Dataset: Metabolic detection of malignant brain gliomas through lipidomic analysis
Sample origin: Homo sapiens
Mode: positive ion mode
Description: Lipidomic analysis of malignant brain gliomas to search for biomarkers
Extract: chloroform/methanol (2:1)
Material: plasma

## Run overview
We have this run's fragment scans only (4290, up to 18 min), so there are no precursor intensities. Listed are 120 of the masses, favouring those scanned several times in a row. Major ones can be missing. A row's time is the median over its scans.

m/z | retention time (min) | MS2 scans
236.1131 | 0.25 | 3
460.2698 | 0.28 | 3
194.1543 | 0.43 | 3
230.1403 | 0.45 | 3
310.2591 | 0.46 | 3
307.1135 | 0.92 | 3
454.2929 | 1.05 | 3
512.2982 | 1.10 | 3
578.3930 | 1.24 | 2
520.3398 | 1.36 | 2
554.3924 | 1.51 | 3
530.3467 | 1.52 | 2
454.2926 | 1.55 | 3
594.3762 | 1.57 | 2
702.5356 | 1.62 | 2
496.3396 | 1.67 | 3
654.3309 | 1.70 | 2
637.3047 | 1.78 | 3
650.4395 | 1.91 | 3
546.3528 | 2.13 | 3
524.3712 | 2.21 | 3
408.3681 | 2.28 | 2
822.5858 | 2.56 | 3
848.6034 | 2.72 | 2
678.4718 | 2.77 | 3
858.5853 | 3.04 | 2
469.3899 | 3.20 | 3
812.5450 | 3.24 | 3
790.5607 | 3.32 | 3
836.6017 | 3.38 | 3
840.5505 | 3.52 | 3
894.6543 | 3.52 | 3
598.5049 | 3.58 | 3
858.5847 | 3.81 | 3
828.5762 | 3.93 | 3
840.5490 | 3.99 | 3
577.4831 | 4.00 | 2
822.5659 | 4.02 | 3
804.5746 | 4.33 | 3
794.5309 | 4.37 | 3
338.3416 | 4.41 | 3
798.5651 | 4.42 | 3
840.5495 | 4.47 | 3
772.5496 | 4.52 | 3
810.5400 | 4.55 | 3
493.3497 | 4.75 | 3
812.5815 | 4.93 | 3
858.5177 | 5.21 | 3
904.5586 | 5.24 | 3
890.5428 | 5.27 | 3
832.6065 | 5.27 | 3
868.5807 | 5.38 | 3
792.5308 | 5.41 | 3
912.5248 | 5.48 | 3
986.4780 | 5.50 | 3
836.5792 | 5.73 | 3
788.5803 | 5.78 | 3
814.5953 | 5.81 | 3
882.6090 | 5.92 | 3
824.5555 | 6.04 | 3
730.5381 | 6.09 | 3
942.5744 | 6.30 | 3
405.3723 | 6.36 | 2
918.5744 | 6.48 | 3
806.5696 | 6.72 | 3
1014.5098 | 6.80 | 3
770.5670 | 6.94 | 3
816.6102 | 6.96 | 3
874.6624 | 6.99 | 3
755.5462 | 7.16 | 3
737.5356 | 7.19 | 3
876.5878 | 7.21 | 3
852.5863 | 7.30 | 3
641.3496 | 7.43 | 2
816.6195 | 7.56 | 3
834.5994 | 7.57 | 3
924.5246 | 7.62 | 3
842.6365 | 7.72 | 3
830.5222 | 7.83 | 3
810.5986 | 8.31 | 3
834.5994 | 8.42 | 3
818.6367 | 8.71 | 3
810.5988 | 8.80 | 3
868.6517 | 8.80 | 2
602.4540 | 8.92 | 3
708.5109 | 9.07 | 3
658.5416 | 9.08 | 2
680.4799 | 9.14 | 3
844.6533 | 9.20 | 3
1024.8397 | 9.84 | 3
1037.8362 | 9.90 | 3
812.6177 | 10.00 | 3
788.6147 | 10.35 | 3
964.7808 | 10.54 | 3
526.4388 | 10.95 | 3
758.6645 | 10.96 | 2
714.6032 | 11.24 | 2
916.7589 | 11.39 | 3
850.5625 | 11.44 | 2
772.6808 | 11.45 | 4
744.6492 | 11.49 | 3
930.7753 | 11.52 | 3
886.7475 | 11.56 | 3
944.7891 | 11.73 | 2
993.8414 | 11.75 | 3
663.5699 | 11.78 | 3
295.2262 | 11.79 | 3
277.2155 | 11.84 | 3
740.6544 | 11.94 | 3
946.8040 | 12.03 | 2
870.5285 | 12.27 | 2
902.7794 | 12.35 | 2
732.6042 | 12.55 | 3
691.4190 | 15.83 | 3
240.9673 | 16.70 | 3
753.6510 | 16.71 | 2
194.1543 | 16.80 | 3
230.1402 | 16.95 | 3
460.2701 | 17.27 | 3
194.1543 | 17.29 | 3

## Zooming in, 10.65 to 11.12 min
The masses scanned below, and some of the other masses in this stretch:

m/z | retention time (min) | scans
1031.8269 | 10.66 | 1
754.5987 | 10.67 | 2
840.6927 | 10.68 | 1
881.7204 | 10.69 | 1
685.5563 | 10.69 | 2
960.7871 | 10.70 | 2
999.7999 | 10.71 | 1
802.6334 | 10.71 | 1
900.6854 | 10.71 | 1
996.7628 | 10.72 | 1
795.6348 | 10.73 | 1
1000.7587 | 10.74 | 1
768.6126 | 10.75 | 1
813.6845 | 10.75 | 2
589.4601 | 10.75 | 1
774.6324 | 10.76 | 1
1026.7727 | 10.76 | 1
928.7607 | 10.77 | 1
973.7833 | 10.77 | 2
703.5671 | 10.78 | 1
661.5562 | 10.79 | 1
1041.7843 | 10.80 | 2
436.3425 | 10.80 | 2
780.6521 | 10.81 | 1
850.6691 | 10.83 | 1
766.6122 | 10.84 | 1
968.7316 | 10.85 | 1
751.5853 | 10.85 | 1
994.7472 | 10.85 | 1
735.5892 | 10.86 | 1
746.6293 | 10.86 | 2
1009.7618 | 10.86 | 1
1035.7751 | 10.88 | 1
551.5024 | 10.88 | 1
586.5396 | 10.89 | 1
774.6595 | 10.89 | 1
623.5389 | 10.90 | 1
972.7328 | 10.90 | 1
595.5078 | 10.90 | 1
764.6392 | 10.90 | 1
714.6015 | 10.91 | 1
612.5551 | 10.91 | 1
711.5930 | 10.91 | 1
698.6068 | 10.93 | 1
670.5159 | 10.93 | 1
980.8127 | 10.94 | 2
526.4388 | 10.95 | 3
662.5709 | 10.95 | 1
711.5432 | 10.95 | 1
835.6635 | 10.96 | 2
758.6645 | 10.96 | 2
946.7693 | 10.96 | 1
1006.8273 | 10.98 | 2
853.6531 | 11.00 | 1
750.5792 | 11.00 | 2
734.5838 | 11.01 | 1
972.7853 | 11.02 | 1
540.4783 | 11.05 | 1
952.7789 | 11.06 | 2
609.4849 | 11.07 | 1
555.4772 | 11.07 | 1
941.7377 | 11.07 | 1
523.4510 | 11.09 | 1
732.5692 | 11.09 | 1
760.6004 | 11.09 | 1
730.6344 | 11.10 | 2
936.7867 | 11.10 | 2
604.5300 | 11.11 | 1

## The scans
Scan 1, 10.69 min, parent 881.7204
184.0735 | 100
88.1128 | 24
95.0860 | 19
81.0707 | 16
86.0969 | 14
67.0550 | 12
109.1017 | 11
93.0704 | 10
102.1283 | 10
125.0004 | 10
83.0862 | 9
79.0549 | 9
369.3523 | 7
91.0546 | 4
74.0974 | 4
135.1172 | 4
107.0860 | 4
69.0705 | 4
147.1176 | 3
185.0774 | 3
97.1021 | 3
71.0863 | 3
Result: Small ions: 109.1017 C8H13+, 102.1283 C6H16N+, 95.0860 C7H11+, 93.0704 C7H9+, 88.1128 C5H14N+, 86.0969 C5H12N+, 83.0862 C6H11+, 81.0707 C6H9+, 79.0549 C6H7+, 67.0550 C5H7+. No confident formula. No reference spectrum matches.

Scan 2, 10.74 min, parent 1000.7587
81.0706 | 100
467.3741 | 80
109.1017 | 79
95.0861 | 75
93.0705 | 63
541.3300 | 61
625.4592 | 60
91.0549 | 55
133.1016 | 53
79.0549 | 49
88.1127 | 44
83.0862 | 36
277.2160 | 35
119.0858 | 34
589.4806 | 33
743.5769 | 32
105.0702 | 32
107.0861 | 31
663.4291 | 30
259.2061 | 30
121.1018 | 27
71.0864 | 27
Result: Small ions: 133.1016 C10H13+, 121.1018 C9H13+, 119.0858 C9H11+, 109.1017 C8H13+, 107.0861 C8H11+, 105.0702 C8H9+, 95.0861 C7H11+, 93.0705 C7H9+, 91.0549 C7H7+, 88.1127 C5H14N+, 83.0862 C6H11+, 81.0706 C6H9+, 79.0549 C6H7+, 71.0864 C5H11+. Commonly read as 91.0549 (benzyl or tropylium), though other structures fit. No confident formula. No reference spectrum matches.

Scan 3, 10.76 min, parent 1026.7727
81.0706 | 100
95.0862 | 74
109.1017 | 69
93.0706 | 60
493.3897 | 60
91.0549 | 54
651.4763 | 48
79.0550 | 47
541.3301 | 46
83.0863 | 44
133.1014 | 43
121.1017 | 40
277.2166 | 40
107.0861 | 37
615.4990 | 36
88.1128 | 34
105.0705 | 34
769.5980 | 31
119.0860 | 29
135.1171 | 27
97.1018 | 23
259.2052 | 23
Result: Small ions: 135.1171 C10H15+, 133.1014 C10H13+, 121.1017 C9H13+, 119.0860 C9H11+, 109.1017 C8H13+, 107.0861 C8H11+, 105.0705 C8H9+, 97.1018 C7H13+, 95.0862 C7H11+, 93.0706 C7H9+, 91.0549 C7H7+, 88.1128 C5H14N+, 83.0863 C6H11+, 81.0706 C6H9+, 79.0550 C6H7+. Commonly read as 91.0549 (benzyl or tropylium), though other structures fit. No confident formula. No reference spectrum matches.

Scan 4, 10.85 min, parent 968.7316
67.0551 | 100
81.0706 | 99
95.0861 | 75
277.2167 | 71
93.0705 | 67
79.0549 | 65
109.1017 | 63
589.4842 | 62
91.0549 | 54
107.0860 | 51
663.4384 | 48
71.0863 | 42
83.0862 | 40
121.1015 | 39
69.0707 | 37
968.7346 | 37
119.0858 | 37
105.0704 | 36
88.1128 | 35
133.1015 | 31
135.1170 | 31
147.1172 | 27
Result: Small ions: 147.1172 C11H15+, 135.1170 C10H15+, 133.1015 C10H13+, 121.1015 C9H13+, 119.0858 C9H11+, 109.1017 C8H13+, 107.0860 C8H11+, 105.0704 C8H9+, 95.0861 C7H11+, 93.0705 C7H9+, 91.0549 C7H7+, 88.1128 C5H14N+, 83.0862 C6H11+, 81.0706 C6H9+, 79.0549 C6H7+, 71.0863 C5H11+, 69.0707 C5H9+, 67.0551 C5H7+. Commonly read as 91.0549 (benzyl or tropylium), though other structures fit. No confident formula. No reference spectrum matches.

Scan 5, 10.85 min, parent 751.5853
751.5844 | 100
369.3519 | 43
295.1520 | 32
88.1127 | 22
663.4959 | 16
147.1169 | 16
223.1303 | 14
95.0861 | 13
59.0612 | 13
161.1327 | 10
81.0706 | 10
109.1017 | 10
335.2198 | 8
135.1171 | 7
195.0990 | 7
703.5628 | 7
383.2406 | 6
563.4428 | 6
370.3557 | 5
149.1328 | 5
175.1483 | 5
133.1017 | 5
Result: Small ions: 161.1327 C12H17+, 149.1328 C11H17+, 147.1169 C11H15+, 135.1171 C10H15+, 133.1017 C10H13+, 109.1017 C8H13+, 95.0861 C7H11+, 88.1127 C5H14N+, 81.0706 C6H9+, 59.0612 C2H7N2+. Ranked ion formulas (unconfirmed): C43H79N2O8+ 0.10. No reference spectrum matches.

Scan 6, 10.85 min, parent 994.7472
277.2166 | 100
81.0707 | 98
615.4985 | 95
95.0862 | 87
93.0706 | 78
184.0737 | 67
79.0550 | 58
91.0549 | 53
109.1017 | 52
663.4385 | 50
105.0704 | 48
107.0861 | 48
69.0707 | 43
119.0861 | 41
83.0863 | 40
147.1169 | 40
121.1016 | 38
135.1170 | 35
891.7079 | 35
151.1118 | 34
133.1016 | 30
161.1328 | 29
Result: Small ions: 161.1328 C12H17+, 147.1169 C11H15+, 135.1170 C10H15+, 133.1016 C10H13+, 121.1016 C9H13+, 119.0861 C9H11+, 109.1017 C8H13+, 107.0861 C8H11+, 105.0704 C8H9+, 95.0862 C7H11+, 93.0706 C7H9+, 91.0549 C7H7+, 83.0863 C6H11+, 81.0707 C6H9+, 79.0550 C6H7+, 69.0707 C5H9+. Commonly read as 91.0549 (benzyl or tropylium), though other structures fit. No confident formula. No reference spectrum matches.

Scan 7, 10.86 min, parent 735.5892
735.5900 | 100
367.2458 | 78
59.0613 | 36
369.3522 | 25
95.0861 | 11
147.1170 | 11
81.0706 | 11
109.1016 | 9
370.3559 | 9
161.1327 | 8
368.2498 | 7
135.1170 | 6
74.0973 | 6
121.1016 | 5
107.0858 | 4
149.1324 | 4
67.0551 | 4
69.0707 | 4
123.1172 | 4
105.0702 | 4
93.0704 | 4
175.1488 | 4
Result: C46H80NaO5+; most likely C46H80O5 as [M+Na]+. No structure assigned. This ion alone may not settle the call. Estimated probability 0.81.
Annotated peaks: 735.5900 = C46H80NaO5+ (precursor) | 175.1488 = C13H19+ | 161.1327 = C12H17+ | 149.1324 = C11H17+ | 147.1170 = C11H15+ | 135.1170 = C10H15+ | 123.1172 = C9H15+ | 121.1016 = C9H13+ | 109.1016 = C8H13+ | 107.0858 = C8H11+ | 105.0702 = C8H9+ | 95.0861 = C7H11+ | 93.0704 = C7H9+ | 81.0706 = C6H9+ | 69.0707 = C5H9+ | 67.0551 = C5H7+

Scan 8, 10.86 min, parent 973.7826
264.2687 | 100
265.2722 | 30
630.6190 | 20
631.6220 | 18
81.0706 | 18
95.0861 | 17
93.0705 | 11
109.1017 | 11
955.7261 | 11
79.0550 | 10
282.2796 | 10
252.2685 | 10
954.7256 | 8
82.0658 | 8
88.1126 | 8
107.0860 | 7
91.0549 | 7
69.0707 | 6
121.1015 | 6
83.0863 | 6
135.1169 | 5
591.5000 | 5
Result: Small ions: 135.1169 C10H15+, 121.1015 C9H13+, 109.1017 C8H13+, 107.0860 C8H11+, 95.0861 C7H11+, 93.0705 C7H9+, 91.0549 C7H7+, 88.1126 C5H14N+, 83.0863 C6H11+, 82.0658 C5H8N+, 81.0706 C6H9+, 79.0550 C6H7+, 69.0707 C5H9+. No confident formula. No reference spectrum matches.

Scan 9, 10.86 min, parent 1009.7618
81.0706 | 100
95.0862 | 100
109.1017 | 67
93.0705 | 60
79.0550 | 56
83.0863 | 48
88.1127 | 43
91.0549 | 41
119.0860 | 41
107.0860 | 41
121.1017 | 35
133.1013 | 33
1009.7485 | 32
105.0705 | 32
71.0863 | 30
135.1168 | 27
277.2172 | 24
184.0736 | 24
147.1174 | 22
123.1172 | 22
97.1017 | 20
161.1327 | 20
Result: Small ions: 161.1327 C12H17+, 147.1174 C11H15+, 135.1168 C10H15+, 133.1013 C10H13+, 123.1172 C9H15+, 121.1017 C9H13+, 119.0860 C9H11+, 109.1017 C8H13+, 107.0860 C8H11+, 105.0705 C8H9+, 97.1017 C7H13+, 95.0862 C7H11+, 93.0705 C7H9+, 91.0549 C7H7+, 88.1127 C5H14N+, 83.0863 C6H11+, 81.0706 C6H9+, 79.0550 C6H7+, 71.0863 C5H11+. Commonly read as 91.0549 (benzyl or tropylium), though other structures fit. No confident formula. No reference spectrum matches.

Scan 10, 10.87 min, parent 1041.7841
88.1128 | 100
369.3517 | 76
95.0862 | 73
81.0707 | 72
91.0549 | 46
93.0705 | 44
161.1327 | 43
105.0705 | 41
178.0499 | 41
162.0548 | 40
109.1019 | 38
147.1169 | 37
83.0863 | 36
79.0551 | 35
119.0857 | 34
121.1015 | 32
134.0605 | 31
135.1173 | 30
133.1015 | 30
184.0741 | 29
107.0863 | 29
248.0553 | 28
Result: Small ions: 161.1327 C12H17+, 147.1169 C11H15+, 135.1173 C10H15+, 133.1015 C10H13+, 121.1015 C9H13+, 119.0857 C9H11+, 109.1019 C8H13+, 107.0863 C8H11+, 105.0705 C8H9+, 95.0862 C7H11+, 93.0705 C7H9+, 91.0549 C7H7+, 88.1128 C5H14N+, 83.0863 C6H11+, 81.0707 C6H9+, 79.0551 C6H7+. Commonly read as 91.0549 (benzyl or tropylium), though other structures fit. No confident formula. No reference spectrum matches.

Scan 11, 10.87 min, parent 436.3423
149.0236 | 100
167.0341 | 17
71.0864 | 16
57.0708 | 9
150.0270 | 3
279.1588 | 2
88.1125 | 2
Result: C26H46NO4+; most likely C26H42O4 as [M+NH4]+. No structure assigned. Estimated probability 0.92. Class: Benzene and substituted derivatives.
Annotated peaks: 167.0341 = C8H7O4+ | 149.0236 = C8H5O3+ | 71.0864 = C5H11+ | 57.0708 = C4H9+
Candidates for C26H42O4 [M+NH4]+, with the chance of each: 0.11 Dinonyl phthalate, CCCCCCCCCOC(=O)c1ccccc1C(=O)OCCCCCCCCC | 0.05 Octyl decyl phthalate, CCCCCCCCCCOC(=O)c1ccccc1C(=O)OCCCCCCCC | 0.04 1-O-heptyl 2-O-undecyl benzene-1,2-dicarboxylate, CCCCCCCCCCCOC(=O)c1ccccc1C(=O)OCCCCCCC | 0.03 bis(2-ethylheptyl) benzene-1,2-dicarboxylate, CCCCCC(CC)COC(=O)c1ccccc1C(=O)OCC(CC)CCCCC | 0.77 other

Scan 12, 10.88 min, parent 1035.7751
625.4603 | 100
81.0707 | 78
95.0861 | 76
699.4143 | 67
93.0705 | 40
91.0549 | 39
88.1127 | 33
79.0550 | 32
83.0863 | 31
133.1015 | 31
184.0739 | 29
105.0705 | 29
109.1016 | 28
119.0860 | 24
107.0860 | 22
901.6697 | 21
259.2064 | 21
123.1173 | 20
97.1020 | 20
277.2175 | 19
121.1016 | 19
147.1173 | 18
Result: Small ions: 147.1173 C11H15+, 133.1015 C10H13+, 123.1173 C9H15+, 121.1016 C9H13+, 119.0860 C9H11+, 109.1016 C8H13+, 107.0860 C8H11+, 105.0705 C8H9+, 97.1020 C7H13+, 95.0861 C7H11+, 93.0705 C7H9+, 91.0549 C7H7+, 88.1127 C5H14N+, 83.0863 C6H11+, 81.0707 C6H9+, 79.0550 C6H7+. Commonly read as 91.0549 (benzyl or tropylium), though other structures fit. No confident formula. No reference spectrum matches.

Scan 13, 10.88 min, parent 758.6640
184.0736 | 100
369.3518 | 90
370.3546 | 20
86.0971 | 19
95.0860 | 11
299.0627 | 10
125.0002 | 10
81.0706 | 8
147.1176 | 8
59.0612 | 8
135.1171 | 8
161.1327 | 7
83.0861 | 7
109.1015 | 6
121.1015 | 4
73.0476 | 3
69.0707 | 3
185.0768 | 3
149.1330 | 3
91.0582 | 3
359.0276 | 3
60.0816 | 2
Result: Small ions: 161.1327 C12H17+, 147.1176 C11H15+, 135.1171 C10H15+, 109.1015 C8H13+, 95.0860 C7H11+, 86.0971 C5H12N+, 83.0861 C6H11+, 81.0706 C6H9+, 59.0612 C2H7N2+. No confident formula. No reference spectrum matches.

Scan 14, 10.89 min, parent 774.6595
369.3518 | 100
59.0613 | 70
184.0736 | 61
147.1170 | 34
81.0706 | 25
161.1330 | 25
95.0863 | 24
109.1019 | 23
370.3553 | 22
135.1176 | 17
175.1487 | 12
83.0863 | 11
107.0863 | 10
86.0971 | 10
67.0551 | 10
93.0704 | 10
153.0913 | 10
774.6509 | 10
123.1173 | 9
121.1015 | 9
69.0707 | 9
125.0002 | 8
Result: Small ions: 161.1330 C12H17+, 147.1170 C11H15+, 135.1176 C10H15+, 123.1173 C9H15+, 121.1015 C9H13+, 109.1019 C8H13+, 107.0863 C8H11+, 95.0863 C7H11+, 93.0704 C7H9+, 86.0971 C5H12N+, 83.0863 C6H11+, 81.0706 C6H9+, 69.0707 C5H9+, 67.0551 C5H7+, 59.0613 C2H7N2+. No confident formula. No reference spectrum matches.

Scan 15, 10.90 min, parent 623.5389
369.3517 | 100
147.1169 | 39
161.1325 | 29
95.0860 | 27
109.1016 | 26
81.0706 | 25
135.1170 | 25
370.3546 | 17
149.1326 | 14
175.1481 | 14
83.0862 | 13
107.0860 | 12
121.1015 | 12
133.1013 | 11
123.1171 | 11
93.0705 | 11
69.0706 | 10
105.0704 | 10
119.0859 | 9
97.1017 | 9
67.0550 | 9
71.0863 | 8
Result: Tentatively the lipid CE 15:2;O (C42H70O3, [M+H]+). Estimated probability 0.53.
Annotated peaks: 369.3517 = C27H45+ | 175.1481 = C13H19+ | 161.1325 = C12H17+ | 149.1326 = C11H17+ | 147.1169 = C11H15+ | 135.1170 = C10H15+ | 133.1013 = C10H13+ | 123.1171 = C9H15+ | 121.1015 = C9H13+ | 119.0859 = C9H11+ | 109.1016 = C8H13+ | 107.0860 = C8H11+ | 105.0704 = C8H9+ | 97.1017 = C7H13+ | 95.0860 = C7H11+ | 93.0705 = C7H9+ | 83.0862 = C6H11+ | 81.0706 = C6H9+ | 71.0863 = C5H11+ | 69.0706 = C5H9+ | 67.0550 = C5H7+

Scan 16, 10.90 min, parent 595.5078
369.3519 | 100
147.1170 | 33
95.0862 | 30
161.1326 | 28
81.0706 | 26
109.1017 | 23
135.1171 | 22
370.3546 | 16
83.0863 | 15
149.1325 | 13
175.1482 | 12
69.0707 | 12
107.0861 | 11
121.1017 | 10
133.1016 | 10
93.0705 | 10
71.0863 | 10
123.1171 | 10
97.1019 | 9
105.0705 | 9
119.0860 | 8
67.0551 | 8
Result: Ranked ion formulas (unconfirmed): C40H67O3+ 0.67. If right, neutral C40H66O3, [M+H]+. If C40H67O3+: peaks explained: 369.3519 C27H45+, 175.1482 C13H19+, 161.1326 C12H17+, 149.1325 C11H17+, 147.1170 C11H15+, 135.1171 C10H15+, 133.1016 C10H13+, 123.1171 C9H15+, 121.1017 C9H13+, 119.0860 C9H11+, 109.1017 C8H13+, 107.0861 C8H11+, 105.0705 C8H9+, 97.1019 C7H13+, 95.0862 C7H11+, 93.0705 C7H9+, 83.0863 C6H11+, 81.0706 C6H9+, 71.0863 C5H11+, 69.0707 C5H9+, 67.0551 C5H7+. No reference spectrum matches.

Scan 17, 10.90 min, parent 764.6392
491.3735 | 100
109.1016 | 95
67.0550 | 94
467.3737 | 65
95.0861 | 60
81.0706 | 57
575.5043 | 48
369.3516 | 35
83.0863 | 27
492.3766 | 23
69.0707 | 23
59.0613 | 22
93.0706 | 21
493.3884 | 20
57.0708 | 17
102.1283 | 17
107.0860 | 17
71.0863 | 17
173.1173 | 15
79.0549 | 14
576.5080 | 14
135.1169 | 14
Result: Ion formula probably C46H86NO7+.
Annotated peaks: 575.5043 = C37H67O4+ | 493.3884 = C30H53O5+ | 491.3735 = C30H51O5+ | 467.3737 = C28H51O5+ | 369.3516 = C27H45+ | 173.1173 = C9H17O3+ | 135.1169 = C10H15+ | 109.1016 = C8H13+ | 107.0860 = C8H11+ | 95.0861 = C7H11+ | 93.0706 = C7H9+ | 83.0863 = C6H11+ | 81.0706 = C6H9+ | 79.0549 = C6H7+ | 71.0863 = C5H11+ | 69.0707 = C5H9+ | 67.0550 = C5H7+ | 57.0708 = C4H9+

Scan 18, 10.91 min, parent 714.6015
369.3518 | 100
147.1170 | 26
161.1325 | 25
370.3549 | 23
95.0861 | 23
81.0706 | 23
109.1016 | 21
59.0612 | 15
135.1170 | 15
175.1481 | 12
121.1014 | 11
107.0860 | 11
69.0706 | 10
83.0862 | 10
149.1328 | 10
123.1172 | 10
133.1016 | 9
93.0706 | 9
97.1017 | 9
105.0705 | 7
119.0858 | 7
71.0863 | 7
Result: Ion formula probably C45H80NO5+. Estimated probability 0.53.
Annotated peaks: 369.3518 = C27H45+ | 175.1481 = C13H19+ | 161.1325 = C12H17+ | 149.1328 = C11H17+ | 147.1170 = C11H15+ | 135.1170 = C10H15+ | 133.1016 = C10H13+ | 123.1172 = C9H15+ | 121.1014 = C9H13+ | 119.0858 = C9H11+ | 109.1016 = C8H13+ | 107.0860 = C8H11+ | 105.0705 = C8H9+ | 97.1017 = C7H13+ | 95.0861 = C7H11+ | 93.0706 = C7H9+ | 83.0862 = C6H11+ | 81.0706 = C6H9+ | 71.0863 = C5H11+ | 69.0706 = C5H9+

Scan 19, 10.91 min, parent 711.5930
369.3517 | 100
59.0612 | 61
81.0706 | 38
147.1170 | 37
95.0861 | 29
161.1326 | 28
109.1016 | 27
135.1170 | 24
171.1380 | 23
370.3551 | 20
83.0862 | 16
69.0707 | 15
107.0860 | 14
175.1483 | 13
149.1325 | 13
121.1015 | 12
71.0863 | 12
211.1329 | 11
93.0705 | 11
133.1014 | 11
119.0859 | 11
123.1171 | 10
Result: Ion formula probably C46H79O5+. This ion alone may not settle the call. Estimated probability 0.72.
Annotated peaks: 369.3517 = C27H45+ | 211.1329 = C12H19O3+ | 175.1483 = C13H19+ | 171.1380 = C10H19O2+ | 161.1326 = C12H17+ | 149.1325 = C11H17+ | 147.1170 = C11H15+ | 135.1170 = C10H15+ | 133.1014 = C10H13+ | 123.1171 = C9H15+ | 121.1015 = C9H13+ | 119.0859 = C9H11+ | 109.1016 = C8H13+ | 107.0860 = C8H11+ | 95.0861 = C7H11+ | 93.0705 = C7H9+ | 83.0862 = C6H11+ | 81.0706 = C6H9+ | 71.0863 = C5H11+ | 69.0707 = C5H9+

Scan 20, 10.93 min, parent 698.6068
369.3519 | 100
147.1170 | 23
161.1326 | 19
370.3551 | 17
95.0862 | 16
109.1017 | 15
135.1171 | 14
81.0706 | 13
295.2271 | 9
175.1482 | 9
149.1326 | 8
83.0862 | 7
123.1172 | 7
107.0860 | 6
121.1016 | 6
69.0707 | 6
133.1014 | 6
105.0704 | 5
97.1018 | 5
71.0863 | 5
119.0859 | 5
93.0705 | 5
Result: C45H80NO4+; most likely C45H76O4 as [M+NH4]+. No structure assigned. Estimated probability 0.80.
Annotated peaks: 369.3519 = C27H45+ | 295.2271 = C18H31O3+ | 175.1482 = C13H19+ | 161.1326 = C12H17+ | 149.1326 = C11H17+ | 147.1170 = C11H15+ | 135.1171 = C10H15+ | 133.1014 = C10H13+ | 123.1172 = C9H15+ | 121.1016 = C9H13+ | 119.0859 = C9H11+ | 109.1017 = C8H13+ | 107.0860 = C8H11+ | 105.0704 = C8H9+ | 97.1018 = C7H13+ | 95.0862 = C7H11+ | 93.0705 = C7H9+ | 83.0862 = C6H11+ | 81.0706 = C6H9+ | 71.0863 = C5H11+ | 69.0707 = C5H9+

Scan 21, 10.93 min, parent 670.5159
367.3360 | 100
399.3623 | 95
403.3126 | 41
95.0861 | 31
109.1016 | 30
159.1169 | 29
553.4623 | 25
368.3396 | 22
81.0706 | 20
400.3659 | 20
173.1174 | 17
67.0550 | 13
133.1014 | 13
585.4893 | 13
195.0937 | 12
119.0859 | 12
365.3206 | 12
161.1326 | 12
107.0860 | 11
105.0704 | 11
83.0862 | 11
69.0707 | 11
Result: Small ions: 161.1326 C12H17+, 159.1169 C12H15+, 133.1014 C10H13+, 119.0859 C9H11+, 109.1016 C8H13+, 107.0860 C8H11+, 105.0704 C8H9+, 95.0861 C7H11+, 83.0862 C6H11+, 81.0706 C6H9+, 69.0707 C5H9+, 67.0550 C5H7+. No confident formula. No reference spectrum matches.

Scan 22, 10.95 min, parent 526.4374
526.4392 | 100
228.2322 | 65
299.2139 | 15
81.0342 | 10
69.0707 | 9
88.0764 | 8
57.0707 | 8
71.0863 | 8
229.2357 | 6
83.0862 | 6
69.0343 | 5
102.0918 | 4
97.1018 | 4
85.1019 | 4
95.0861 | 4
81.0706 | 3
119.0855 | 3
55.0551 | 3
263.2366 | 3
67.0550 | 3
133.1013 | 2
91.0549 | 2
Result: Small ions: 97.1018 C7H13+, 95.0861 C7H11+, 88.0764 C4H10NO+, 85.1019 C6H13+, 83.0862 C6H11+, 81.0706 C6H9+, 71.0863 C5H11+, 69.0707 C5H9+, 69.0343 C4H5O+, 57.0707 C4H9+. Ranked ion formulas (unconfirmed): C33H56N3O2+ 0.12. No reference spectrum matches.

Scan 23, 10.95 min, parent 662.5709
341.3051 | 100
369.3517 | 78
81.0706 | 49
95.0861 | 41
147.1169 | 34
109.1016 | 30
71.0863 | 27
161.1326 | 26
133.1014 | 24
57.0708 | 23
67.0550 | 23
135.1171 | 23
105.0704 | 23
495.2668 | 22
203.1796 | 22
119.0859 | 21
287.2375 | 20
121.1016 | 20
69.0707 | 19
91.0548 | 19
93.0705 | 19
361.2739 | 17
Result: Ion formula probably C41H76NO5+.
Annotated peaks: 369.3517 = C27H45+ | 361.2739 = C23H37O3+ | 341.3051 = C21H41O3+ | 287.2375 = C20H31O+ | 203.1796 = C15H23+ | 161.1326 = C12H17+ | 147.1169 = C11H15+ | 135.1171 = C10H15+ | 133.1014 = C10H13+ | 121.1016 = C9H13+ | 119.0859 = C9H11+ | 109.1016 = C8H13+ | 105.0704 = C8H9+ | 95.0861 = C7H11+ | 93.0705 = C7H9+ | 91.0548 = C7H7+ | 81.0706 = C6H9+ | 71.0863 = C5H11+ | 69.0707 = C5H9+ | 67.0550 = C5H7+ | 57.0708 = C4H9+

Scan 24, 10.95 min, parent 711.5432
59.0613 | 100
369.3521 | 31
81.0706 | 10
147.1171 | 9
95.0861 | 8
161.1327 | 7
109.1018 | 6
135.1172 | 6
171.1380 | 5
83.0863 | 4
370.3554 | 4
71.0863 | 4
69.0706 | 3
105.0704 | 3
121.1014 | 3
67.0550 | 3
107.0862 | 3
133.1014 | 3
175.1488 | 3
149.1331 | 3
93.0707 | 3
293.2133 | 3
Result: Small ions: 161.1327 C12H17+, 147.1171 C11H15+, 135.1172 C10H15+, 109.1018 C8H13+, 95.0861 C7H11+, 81.0706 C6H9+, 59.0613 C2H7N2+. Ranked ion formulas (unconfirmed): C40H76N2O6P+ 0.19. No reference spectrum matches.

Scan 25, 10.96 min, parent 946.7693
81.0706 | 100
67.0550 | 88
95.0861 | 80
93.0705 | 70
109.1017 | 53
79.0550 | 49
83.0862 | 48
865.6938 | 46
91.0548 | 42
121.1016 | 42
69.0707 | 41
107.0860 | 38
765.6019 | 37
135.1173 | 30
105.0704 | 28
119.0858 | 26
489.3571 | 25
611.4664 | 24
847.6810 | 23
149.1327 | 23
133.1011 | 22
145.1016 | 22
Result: Ion formula probably C57H104NO9+. This ion alone may not settle the call. Estimated probability 0.73.
Annotated peaks: 865.6938 = C55H93O7+ | 847.6810 = C55H91O6+ | 149.1327 = C11H17+ | 145.1016 = C11H13+ | 135.1173 = C10H15+ | 133.1011 = C10H13+ | 121.1016 = C9H13+ | 119.0858 = C9H11+ | 109.1017 = C8H13+ | 107.0860 = C8H11+ | 105.0704 = C8H9+ | 95.0861 = C7H11+ | 93.0705 = C7H9+ | 91.0548 = C7H7+ | 83.0862 = C6H11+ | 81.0706 = C6H9+ | 79.0550 = C6H7+ | 69.0707 = C5H9+ | 67.0550 = C5H7+

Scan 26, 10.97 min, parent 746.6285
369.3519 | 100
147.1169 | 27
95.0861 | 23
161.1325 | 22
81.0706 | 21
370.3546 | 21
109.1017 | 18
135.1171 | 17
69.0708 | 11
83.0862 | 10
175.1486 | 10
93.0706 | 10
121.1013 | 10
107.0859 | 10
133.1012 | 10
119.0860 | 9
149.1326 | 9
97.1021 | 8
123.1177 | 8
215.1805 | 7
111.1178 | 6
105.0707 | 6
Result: Ranked ion formulas (unconfirmed): C46H84NO6+ 0.68. If right, neutral C46H80O6, [M+NH4]+. If C46H84NO6+: assigned ions: 369.3519 C27H45+, 215.1805 C16H23+, 175.1486 C13H19+, 161.1325 C12H17+, 149.1326 C11H17+, 147.1169 C11H15+, 135.1171 C10H15+, 133.1012 C10H13+, 123.1177 C9H15+, 121.1013 C9H13+, 119.0860 C9H11+, 111.1178 C8H15+, 109.1017 C8H13+, 107.0859 C8H11+, 105.0707 C8H9+, 97.1021 C7H13+, 95.0861 C7H11+, 93.0706 C7H9+, 83.0862 C6H11+, 81.0706 C6H9+, 69.0708 C5H9+. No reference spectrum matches.

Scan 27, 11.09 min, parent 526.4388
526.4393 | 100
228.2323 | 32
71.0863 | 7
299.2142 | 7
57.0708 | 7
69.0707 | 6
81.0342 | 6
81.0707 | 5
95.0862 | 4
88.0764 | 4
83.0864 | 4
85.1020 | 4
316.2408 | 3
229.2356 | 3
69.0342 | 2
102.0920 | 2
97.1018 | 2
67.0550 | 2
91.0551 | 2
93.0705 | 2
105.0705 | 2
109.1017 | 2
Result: Small ions: 109.1017 C8H13+, 105.0705 C8H9+, 97.1018 C7H13+, 95.0862 C7H11+, 93.0705 C7H9+, 91.0551 C7H7+, 88.0764 C4H10NO+, 85.1020 C6H13+, 83.0864 C6H11+, 81.0707 C6H9+, 81.0342 C5H5O+, 71.0863 C5H11+, 69.0707 C5H9+, 69.0342 C4H5O+, 67.0550 C5H7+, 57.0708 C4H9+. Ranked ion formulas (unconfirmed): C31H61NO3P+ 0.11. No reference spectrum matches.

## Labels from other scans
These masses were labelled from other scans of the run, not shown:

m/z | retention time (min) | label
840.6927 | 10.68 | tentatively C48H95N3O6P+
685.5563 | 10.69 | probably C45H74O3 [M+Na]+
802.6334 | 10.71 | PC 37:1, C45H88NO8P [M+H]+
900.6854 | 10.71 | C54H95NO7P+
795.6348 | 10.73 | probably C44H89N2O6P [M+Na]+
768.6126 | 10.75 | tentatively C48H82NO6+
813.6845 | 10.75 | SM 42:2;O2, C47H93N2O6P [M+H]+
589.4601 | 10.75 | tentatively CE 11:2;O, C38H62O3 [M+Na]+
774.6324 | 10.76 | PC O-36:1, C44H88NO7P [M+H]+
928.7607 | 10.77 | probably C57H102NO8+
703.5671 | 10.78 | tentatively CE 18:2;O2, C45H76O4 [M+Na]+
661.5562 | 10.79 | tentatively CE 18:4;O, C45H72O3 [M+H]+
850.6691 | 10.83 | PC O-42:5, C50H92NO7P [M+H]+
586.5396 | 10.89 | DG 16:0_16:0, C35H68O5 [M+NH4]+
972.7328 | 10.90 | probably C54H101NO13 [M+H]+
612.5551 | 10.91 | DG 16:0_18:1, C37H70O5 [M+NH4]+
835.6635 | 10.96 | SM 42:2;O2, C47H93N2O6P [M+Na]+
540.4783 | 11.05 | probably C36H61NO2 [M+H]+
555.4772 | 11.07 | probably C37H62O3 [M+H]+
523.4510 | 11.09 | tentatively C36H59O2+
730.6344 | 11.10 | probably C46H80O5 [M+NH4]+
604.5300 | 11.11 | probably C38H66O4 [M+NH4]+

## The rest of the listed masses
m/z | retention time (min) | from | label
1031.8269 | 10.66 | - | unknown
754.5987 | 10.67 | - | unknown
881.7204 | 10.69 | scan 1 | unknown
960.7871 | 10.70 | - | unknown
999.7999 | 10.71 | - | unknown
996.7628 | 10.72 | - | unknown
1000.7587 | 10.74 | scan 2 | unknown
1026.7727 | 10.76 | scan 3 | unknown
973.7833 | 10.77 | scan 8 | unknown
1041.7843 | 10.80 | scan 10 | unknown
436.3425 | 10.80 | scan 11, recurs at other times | probably C26H42O4 [M+NH4]+ (perhaps background, or a peak's tail)
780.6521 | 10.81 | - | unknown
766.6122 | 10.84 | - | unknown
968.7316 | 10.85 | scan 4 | unknown
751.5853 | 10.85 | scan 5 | unknown
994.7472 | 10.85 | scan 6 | unknown
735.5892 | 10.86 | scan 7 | probably C46H80O5 [M+Na]+
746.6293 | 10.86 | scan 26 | unknown
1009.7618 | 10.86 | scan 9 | unknown
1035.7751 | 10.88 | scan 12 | unknown
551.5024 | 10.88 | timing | probably [M+H-H2O]+ of the molecule that gives 586.5396 (DG 16:0_16:0)
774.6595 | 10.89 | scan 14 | unknown
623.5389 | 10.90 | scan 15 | tentatively CE 15:2;O, C42H70O3 [M+H]+
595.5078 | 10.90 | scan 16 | unknown
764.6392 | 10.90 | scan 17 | tentatively C46H86NO7+
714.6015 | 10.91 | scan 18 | tentatively C45H80NO5+
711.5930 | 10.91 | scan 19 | tentatively C46H79O5+
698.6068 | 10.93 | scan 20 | probably C45H76O4 [M+NH4]+
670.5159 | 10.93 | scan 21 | unknown
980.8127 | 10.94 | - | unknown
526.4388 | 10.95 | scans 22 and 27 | unknown
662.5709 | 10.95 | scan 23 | tentatively C41H76NO5+
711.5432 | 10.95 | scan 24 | unknown
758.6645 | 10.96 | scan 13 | unknown
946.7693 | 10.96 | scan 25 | tentatively C57H104NO9+
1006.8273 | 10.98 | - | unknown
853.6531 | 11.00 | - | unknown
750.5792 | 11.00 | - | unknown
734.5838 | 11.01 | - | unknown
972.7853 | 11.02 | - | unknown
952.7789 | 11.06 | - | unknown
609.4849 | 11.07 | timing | probably [M+Na]+ of the molecule that gives 604.5300 (C38H66O4)
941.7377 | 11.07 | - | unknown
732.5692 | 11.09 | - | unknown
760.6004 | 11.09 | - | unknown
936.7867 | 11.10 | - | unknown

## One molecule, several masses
- At 10.89 min, 2 masses probably come from one molecule, DG 16:0_16:0 (C35H68O5): 586.5396 [M+NH4]+ and 551.5024 [M+H-H2O]+.
- At 11.11 min, 2 masses probably come from one molecule, C38H66O4: 604.5300 [M+NH4]+ and 609.4849 [M+Na]+.